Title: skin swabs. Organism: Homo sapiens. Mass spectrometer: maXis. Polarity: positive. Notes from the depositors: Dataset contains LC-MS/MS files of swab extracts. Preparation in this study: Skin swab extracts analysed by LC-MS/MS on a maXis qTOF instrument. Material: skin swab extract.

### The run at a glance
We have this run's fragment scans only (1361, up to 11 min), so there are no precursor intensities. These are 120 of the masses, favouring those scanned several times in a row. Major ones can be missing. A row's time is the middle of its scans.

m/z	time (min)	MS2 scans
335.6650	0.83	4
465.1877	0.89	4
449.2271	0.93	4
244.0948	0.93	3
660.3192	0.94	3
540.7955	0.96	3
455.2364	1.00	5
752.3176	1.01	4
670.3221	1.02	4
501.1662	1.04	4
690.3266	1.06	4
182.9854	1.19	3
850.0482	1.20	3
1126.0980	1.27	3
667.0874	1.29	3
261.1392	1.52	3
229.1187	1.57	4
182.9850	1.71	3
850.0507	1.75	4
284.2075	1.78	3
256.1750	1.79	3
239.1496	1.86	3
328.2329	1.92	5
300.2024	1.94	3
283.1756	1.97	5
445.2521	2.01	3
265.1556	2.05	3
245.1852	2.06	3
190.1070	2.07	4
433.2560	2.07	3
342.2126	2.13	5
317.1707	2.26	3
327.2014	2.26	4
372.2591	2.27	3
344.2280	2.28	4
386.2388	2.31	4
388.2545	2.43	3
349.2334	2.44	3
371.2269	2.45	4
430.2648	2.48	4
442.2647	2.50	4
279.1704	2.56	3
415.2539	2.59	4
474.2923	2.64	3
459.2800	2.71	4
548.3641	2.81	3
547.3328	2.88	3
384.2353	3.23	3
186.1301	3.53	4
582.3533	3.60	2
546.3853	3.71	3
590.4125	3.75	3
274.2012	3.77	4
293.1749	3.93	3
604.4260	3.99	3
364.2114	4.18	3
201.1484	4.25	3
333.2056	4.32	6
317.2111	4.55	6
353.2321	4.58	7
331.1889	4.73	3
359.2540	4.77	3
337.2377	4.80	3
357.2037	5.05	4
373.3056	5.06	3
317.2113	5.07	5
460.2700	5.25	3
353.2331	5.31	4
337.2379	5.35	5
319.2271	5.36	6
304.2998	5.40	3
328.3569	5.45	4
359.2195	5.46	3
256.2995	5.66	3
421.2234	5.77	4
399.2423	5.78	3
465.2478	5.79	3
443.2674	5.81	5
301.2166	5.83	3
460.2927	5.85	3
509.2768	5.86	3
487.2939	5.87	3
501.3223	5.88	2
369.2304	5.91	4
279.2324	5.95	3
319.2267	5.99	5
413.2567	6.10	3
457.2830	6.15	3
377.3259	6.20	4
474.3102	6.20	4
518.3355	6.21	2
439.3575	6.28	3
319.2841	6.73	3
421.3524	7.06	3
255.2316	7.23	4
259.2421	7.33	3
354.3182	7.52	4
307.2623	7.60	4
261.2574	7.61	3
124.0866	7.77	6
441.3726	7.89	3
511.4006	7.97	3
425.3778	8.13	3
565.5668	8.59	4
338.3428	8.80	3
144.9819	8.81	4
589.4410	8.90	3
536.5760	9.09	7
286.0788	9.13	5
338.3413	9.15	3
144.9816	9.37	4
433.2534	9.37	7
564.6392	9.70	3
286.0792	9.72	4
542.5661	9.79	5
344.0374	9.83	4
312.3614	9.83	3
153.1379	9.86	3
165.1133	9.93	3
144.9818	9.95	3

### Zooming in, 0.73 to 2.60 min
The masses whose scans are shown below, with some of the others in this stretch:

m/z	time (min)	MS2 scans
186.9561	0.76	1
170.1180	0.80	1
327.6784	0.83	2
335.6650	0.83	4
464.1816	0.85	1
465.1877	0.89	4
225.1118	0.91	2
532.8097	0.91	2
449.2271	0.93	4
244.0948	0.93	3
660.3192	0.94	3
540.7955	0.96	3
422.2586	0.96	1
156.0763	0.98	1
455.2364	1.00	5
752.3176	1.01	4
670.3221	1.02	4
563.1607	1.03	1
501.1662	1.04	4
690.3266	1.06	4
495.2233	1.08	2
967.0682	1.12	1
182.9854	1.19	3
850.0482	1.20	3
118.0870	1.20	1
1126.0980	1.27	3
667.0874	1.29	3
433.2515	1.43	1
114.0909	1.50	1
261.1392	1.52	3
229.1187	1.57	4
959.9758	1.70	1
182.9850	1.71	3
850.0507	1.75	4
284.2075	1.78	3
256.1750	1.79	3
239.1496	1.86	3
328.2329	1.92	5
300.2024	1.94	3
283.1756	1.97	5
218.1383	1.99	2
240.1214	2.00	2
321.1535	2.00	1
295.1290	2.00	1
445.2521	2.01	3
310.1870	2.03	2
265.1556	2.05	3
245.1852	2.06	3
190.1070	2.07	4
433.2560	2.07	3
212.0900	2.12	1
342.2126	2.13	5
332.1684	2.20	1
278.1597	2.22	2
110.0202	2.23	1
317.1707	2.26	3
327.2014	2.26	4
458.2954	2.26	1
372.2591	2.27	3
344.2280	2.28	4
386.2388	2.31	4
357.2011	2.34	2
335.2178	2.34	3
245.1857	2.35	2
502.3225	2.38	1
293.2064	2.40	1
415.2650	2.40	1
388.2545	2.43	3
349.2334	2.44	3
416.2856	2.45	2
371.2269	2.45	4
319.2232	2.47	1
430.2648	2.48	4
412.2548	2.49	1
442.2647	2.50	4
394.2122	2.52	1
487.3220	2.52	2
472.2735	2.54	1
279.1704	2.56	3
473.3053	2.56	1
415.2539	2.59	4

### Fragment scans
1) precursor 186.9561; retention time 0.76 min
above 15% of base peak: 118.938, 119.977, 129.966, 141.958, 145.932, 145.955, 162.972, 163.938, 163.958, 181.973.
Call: Reads as inorganic or metal-containing ion. A better scan would help confirm this. (p = 0.78)

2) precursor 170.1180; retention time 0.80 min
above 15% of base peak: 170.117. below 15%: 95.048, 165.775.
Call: Ion formula probably C9H16NO2+. A better scan would help confirm this. (p = 0.78).
Peaks: 95.048 C6H7O+ (C3H9NO lost); 170.117 C9H16NO2+ precursor

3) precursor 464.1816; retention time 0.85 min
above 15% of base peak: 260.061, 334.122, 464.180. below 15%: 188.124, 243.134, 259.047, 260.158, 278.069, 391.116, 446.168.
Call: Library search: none. Candidate ion formulas, none certain: C20H31N3NaO6S+ 0.18. Neutral losses: H2O to 446.168.

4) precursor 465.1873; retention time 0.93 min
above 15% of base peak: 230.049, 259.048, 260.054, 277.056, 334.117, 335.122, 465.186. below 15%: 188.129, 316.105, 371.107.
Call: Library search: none. Candidate ion formulas, none certain: C22H29N2O9+ 0.22.

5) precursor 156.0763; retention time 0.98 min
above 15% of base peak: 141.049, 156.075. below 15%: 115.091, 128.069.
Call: Ion formula probably C6H10N3O2+.

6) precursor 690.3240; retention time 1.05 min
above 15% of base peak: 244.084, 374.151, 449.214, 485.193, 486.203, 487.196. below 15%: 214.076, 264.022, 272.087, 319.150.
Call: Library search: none. Candidate ion formulas, none certain: C32H53NO13P+ 0.10.

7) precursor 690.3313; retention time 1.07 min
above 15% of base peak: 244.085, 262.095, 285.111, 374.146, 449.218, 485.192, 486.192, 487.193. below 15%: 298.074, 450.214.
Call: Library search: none. Candidate ion formulas, none certain: C32H52NO15+ 0.22.

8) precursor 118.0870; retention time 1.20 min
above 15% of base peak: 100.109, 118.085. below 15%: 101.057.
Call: Ion formula probably C5H12NO2+.

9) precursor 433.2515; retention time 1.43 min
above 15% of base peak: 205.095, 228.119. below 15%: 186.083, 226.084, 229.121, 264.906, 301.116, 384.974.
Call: [2M+Na]+ of C9H19NO4; best candidate, uncertain: Dexpanthenol, CC(C)(CO)C(O)C(=O)NCCCO. This ion alone may not settle the call. (p = 0.68).
Peaks: 228.119 C9H19NNaO4+

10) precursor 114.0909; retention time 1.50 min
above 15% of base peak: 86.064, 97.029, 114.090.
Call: Ion formula probably C6H12NO+. Possibly formed in the source.

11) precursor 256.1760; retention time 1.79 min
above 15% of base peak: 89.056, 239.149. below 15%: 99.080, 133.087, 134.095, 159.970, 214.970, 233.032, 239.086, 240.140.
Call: [M+NH4]+ of C10H22O6, probably pentaethylene glycol, OCCOCCOCCOCCOCCO. (p = 0.84).
Candidates for C10H22O6 [M+NH4]+, with the chance of each: pentaethylene glycol, OCCOCCOCCOCCOCCO, p=0.84; not listed, p=0.16
Peaks: 99.080 C6H11O+; 133.087 C6H13O3+ from *CCOCCOCCO; 239.149 C10H23O6+ (NH3 lost)

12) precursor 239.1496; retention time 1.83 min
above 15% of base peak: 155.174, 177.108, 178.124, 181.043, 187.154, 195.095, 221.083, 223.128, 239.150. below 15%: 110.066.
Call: Elutes with scan 11, and together they fit one molecule, C10H22O6, as [M+NH4]+ there and [M+H]+ here. So this ion is probably C10H23O6+.

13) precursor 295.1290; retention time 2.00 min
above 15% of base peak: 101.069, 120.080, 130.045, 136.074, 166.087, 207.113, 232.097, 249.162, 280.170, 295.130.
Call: [M+H]+ of C14H18N2O5; best candidate, uncertain: Glutamylphenylalanine, NC(CCC(=O)NC(Cc1ccccc1)C(=O)O)C(=O)O. (p = 0.61). Likely class: Carboxylic acids and derivatives.
Candidates for C14H18N2O5 [M+H]+, with the chance of each: Glutamylphenylalanine, NC(CCC(=O)NC(Cc1ccccc1)C(=O)O)C(=O)O, p=0.61; not listed, p=0.39
Peaks: 101.069 C4H9N2O+; 120.080 C8H10N+; 136.074 C8H10NO+; 166.087 C9H12NO2+; 207.113 C11H15N2O2+ (C3H4O3 lost); 232.097 C13H14NO3+ (CH5NO2 lost); 295.130 C14H19N2O5+ precursor

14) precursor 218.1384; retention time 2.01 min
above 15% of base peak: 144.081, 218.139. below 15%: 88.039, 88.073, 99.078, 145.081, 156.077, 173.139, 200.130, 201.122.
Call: Ion formula probably C10H20NO4+.

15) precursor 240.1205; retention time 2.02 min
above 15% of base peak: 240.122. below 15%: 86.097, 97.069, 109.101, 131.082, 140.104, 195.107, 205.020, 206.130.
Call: Ion formula probably C10H19NNaO4+. This ion alone may not settle the call.

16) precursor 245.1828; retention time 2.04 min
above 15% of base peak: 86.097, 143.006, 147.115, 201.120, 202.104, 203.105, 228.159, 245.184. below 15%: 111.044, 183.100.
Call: Ion formula C12H25N2O3+; adduct and structure open. A better scan would help confirm this.

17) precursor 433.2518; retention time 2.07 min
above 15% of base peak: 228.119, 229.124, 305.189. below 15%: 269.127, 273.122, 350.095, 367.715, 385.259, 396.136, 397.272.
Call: [2M+Na]+ of C9H19NO4, probably Dexpanthenol, CC(C)(CO)C(O)C(=O)NCCCO. This ion alone may not settle the call. (p = 0.86).
Peaks: 228.119 C9H19NNaO4+; 305.189 C17H25N2O3+

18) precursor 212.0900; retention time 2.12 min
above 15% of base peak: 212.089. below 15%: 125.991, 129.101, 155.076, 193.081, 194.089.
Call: Ion formula probably C8H15NNaO4+. This ion alone may not settle the call.

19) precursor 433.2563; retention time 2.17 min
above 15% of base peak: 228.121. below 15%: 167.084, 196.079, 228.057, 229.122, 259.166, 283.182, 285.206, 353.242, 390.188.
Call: Tentatively Dexpanthenol, CC(C)(CO)C(O)C(=O)NCCCO or a related isomer (C9H19NO4, [2M+Na]+). This ion alone may not settle the call. (p = 0.56).
Peaks: 196.079 C6H14NO6+; 353.242 C17H34N2NaO4+ (CH4O4 lost)

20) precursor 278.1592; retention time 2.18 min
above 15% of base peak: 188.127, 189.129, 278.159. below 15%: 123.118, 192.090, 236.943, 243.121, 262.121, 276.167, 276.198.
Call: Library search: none. Candidate ion formulas, none certain: C12H24NO6+ 0.42.

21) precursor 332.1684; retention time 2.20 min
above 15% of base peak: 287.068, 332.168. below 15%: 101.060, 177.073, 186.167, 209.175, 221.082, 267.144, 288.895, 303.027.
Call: Ion formula probably C13H27NNaO7+. This ion alone may not settle the call.

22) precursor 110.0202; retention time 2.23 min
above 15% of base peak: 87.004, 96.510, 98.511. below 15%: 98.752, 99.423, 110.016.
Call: Reads as inorganic or metal-containing ion. A better scan would help confirm this. (p = 0.90)

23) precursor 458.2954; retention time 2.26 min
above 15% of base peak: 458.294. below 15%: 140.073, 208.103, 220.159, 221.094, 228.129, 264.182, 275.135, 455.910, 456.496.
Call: Ion formula probably C20H44NO10+. A better scan would help confirm this.

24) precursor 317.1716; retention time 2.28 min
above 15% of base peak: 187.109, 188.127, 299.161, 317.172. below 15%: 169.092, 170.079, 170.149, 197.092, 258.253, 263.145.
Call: Ion formula probably C14H25N2O6+. A better scan would help confirm this. (p = 0.78).
Candidates for C14H24N2O6 [M+H]+, with the chance of each: Mycosporine-lysine, COC1=C(NCCCCC(N)C(=O)O)CC(O)(CO)CC1=O, p=0.10; not listed, p=0.90
Peaks: 170.079 C8H12NO3+; 188.127 C9H18NO3+; 197.092 C9H13N2O3+; 299.161 C14H23N2O5+ (H2O lost); 317.172 C14H25N2O6+ precursor

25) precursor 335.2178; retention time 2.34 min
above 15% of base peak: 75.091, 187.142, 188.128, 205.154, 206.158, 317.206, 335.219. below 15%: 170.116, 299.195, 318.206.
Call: [M+H]+ of C15H30N2O6; best candidate, uncertain: CC(C)(CO)C(O)C(=O)NCCCNC(=O)C(O)C(C)(C)CO. (p = 0.68).
Candidates for C15H30N2O6 [M+H]+, with the chance of each: CC(C)(CO)C(O)C(=O)NCCCNC(=O)C(O)C(C)(C)CO, p=0.68; CC(C)(CO)CC(=O)NCC(O)CNC(=O)C(O)C(C)(C)CO, p=0.06; not listed, p=0.26
Peaks: 75.091 C3H11N2+; 170.116 C9H16NO2+; 187.142 C9H19N2O2+; 188.128 C9H18NO3+; 205.154 C9H21N2O3+; 299.195 C15H27N2O4+ (2 H2O lost); 317.206 C15H29N2O5+ (H2O lost); 335.219 C15H31N2O6+ precursor

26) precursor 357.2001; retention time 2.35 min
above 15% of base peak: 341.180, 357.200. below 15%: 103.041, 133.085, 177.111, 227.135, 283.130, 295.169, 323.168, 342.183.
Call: [M+Na]+ of C15H30N2O6; best candidate, uncertain: CC(C)(CO)C(O)C(=O)NCCCNC(=O)C(O)C(C)(C)CO. This ion alone may not settle the call. (p = 0.62).
Peaks: 133.085 C6H13O3+; 177.111 C8H17O4+; 227.135 C9H20N2NaO3+; 357.200 C15H30N2NaO6+ precursor

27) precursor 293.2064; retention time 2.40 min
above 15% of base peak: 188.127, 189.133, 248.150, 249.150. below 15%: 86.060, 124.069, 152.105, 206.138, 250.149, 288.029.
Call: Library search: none. Candidate ion formulas, none certain: C13H29N2O5+ 0.11. Neutral losses: C2H7N to 248.150.

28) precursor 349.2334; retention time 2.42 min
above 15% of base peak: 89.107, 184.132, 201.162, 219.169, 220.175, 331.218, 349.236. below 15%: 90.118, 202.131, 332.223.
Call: Ion formula probably C21H33O4+. A better scan would help confirm this. Much of the strong signal is not assigned to this ion.

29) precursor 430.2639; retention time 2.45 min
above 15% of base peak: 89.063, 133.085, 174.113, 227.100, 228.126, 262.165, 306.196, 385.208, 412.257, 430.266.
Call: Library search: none. Formula: undetermined. Neutral losses: C2H7N to 385.208.

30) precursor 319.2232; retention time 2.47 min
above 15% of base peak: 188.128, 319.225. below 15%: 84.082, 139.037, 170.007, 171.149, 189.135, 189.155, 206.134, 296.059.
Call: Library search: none. Candidate ion formulas, none certain: C15H31N2O5+ 0.28. Low-mass fragments fit 84.082 C5H10N+.

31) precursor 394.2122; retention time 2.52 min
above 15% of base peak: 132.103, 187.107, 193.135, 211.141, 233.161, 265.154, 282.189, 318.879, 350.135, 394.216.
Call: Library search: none. Formula: undetermined. Low-mass fragments fit 132.103 C6H14NO2+.

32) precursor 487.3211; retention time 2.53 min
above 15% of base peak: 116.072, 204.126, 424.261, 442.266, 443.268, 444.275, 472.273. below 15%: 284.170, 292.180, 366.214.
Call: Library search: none. Formula: undetermined. Neutral losses: C2H7N to 442.266. Low-mass fragments fit 116.072 C5H10NO2+.

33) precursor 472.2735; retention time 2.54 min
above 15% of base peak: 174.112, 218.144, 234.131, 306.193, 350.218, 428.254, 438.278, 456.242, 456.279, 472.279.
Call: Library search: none. Formula: undetermined.

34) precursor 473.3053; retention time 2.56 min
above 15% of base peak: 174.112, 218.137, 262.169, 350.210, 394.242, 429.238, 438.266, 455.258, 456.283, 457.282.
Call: Ion formula probably C20H45N2O10+. This ion alone may not settle the call. (p = 0.61).
Peaks: 174.112 C8H16NO3+; 218.137 C10H20NO4+; 394.242 C18H36NO8+; 438.266 C20H40NO9+ (H2O + NH3 lost); 456.283 C20H42NO10+ (NH3 lost)

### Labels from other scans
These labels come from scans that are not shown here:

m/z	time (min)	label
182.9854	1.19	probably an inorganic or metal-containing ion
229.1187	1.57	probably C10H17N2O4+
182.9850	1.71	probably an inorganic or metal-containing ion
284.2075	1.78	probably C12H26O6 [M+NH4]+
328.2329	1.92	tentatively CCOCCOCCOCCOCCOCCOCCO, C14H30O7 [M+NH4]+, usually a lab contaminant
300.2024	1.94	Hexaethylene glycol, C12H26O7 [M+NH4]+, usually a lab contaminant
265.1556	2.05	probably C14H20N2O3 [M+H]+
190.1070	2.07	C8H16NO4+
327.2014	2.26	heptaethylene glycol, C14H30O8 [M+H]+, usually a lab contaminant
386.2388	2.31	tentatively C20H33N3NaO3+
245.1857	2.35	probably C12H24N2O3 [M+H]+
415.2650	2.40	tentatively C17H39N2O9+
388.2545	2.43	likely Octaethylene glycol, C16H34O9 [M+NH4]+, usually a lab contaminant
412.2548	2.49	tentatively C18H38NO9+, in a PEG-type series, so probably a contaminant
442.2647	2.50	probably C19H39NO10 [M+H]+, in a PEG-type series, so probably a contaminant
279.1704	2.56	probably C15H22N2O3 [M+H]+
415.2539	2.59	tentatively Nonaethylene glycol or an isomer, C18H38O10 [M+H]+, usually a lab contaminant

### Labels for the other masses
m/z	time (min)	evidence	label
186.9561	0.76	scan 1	probably an inorganic or metal-containing ion
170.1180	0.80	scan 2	tentatively C9H16NO2+
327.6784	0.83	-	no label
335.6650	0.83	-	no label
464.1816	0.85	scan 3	no label
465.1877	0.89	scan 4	no label
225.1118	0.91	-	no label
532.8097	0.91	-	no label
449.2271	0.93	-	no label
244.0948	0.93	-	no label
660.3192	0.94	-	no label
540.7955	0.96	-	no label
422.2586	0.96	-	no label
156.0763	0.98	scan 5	tentatively C6H10N3O2+
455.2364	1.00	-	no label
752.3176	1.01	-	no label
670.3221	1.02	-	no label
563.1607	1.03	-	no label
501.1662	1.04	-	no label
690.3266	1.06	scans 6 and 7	no label
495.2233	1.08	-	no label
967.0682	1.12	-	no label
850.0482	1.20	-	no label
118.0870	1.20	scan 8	tentatively C5H12NO2+
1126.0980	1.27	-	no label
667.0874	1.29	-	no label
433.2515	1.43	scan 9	tentatively Dexpanthenol, C9H19NO4 [2M+Na]+
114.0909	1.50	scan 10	tentatively C6H12NO+
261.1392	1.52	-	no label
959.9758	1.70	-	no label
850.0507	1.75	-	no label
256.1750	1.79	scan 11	likely pentaethylene glycol, C10H22O6 [M+NH4]+, usually a lab contaminant
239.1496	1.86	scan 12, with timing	probably [M+H]+ of the molecule that gives 256.1750 (likely pentaethylene glycol), usually a lab contaminant
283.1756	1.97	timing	probably [M+H]+ of the molecule that gives 300.2024 (Hexaethylene glycol), usually a lab contaminant
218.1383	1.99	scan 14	tentatively C10H20NO4+
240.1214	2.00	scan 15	tentatively C10H19NNaO4+
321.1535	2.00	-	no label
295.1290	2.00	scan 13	tentatively Glutamylphenylalanine, C14H18N2O5 [M+H]+
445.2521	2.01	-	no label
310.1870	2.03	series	probably an ethoxylated polymer, one of a series with steps of C2H4O
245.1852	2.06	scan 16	probably C12H25N2O3+
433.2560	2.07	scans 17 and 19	likely Dexpanthenol, C9H19NO4 [2M+Na]+
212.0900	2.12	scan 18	tentatively C8H15NNaO4+
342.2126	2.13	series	probably an ethoxylated polymer, one of a series with steps of C2H4O
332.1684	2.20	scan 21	tentatively C13H27NNaO7+
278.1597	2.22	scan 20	no label
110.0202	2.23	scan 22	probably an inorganic or metal-containing ion
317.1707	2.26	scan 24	tentatively C14H25N2O6+
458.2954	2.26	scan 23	tentatively C20H44NO10+
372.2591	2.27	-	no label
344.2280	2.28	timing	probably [M+NH4]+ of the molecule that gives 327.2014 (heptaethylene glycol), usually a lab contaminant
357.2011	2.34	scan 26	tentatively CC(C)(CO)C(O)C(=O)NCCCNC(=O)C(O)C(C)(C)CO, C15H30N2O6 [M+Na]+
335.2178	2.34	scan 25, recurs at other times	tentatively CC(C)(CO)C(O)C(=O)NCCCNC(=O)C(O)C(C)(C)CO, C15H30N2O6 [M+H]+ (perhaps background, or a peak's tail)
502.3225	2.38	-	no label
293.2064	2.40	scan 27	no label
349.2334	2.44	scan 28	tentatively C21H33O4+ (the spectrum may be mixed)
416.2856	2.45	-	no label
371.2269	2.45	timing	probably [M+H]+ of the molecule that gives 388.2545 (likely Octaethylene glycol), usually a lab contaminant
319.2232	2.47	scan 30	no label
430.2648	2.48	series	probably an ethoxylated polymer, one of a series with steps of C2H4O
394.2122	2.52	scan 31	no label
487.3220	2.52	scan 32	no label
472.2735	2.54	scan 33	no label
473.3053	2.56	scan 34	tentatively C20H45N2O10+

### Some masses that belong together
- At 1.79 min, 2 masses probably come from one molecule, likely pentaethylene glycol (C10H22O6), usually a lab contaminant: 256.1750 [M+NH4]+ and 239.1496 [M+H]+.
- At 1.94 min, 2 masses probably come from one molecule, Hexaethylene glycol (C12H26O7), usually a lab contaminant: 300.2024 [M+NH4]+ and 283.1756 [M+H]+.
- At 2.26 min, 2 masses probably come from one molecule, heptaethylene glycol (C14H30O8), usually a lab contaminant: 327.2014 [M+H]+ and 344.2280 [M+NH4]+.
- At 2.43 min, 2 masses probably come from one molecule, likely Octaethylene glycol (C16H34O9), usually a lab contaminant: 388.2545 [M+NH4]+ and 371.2269 [M+H]+.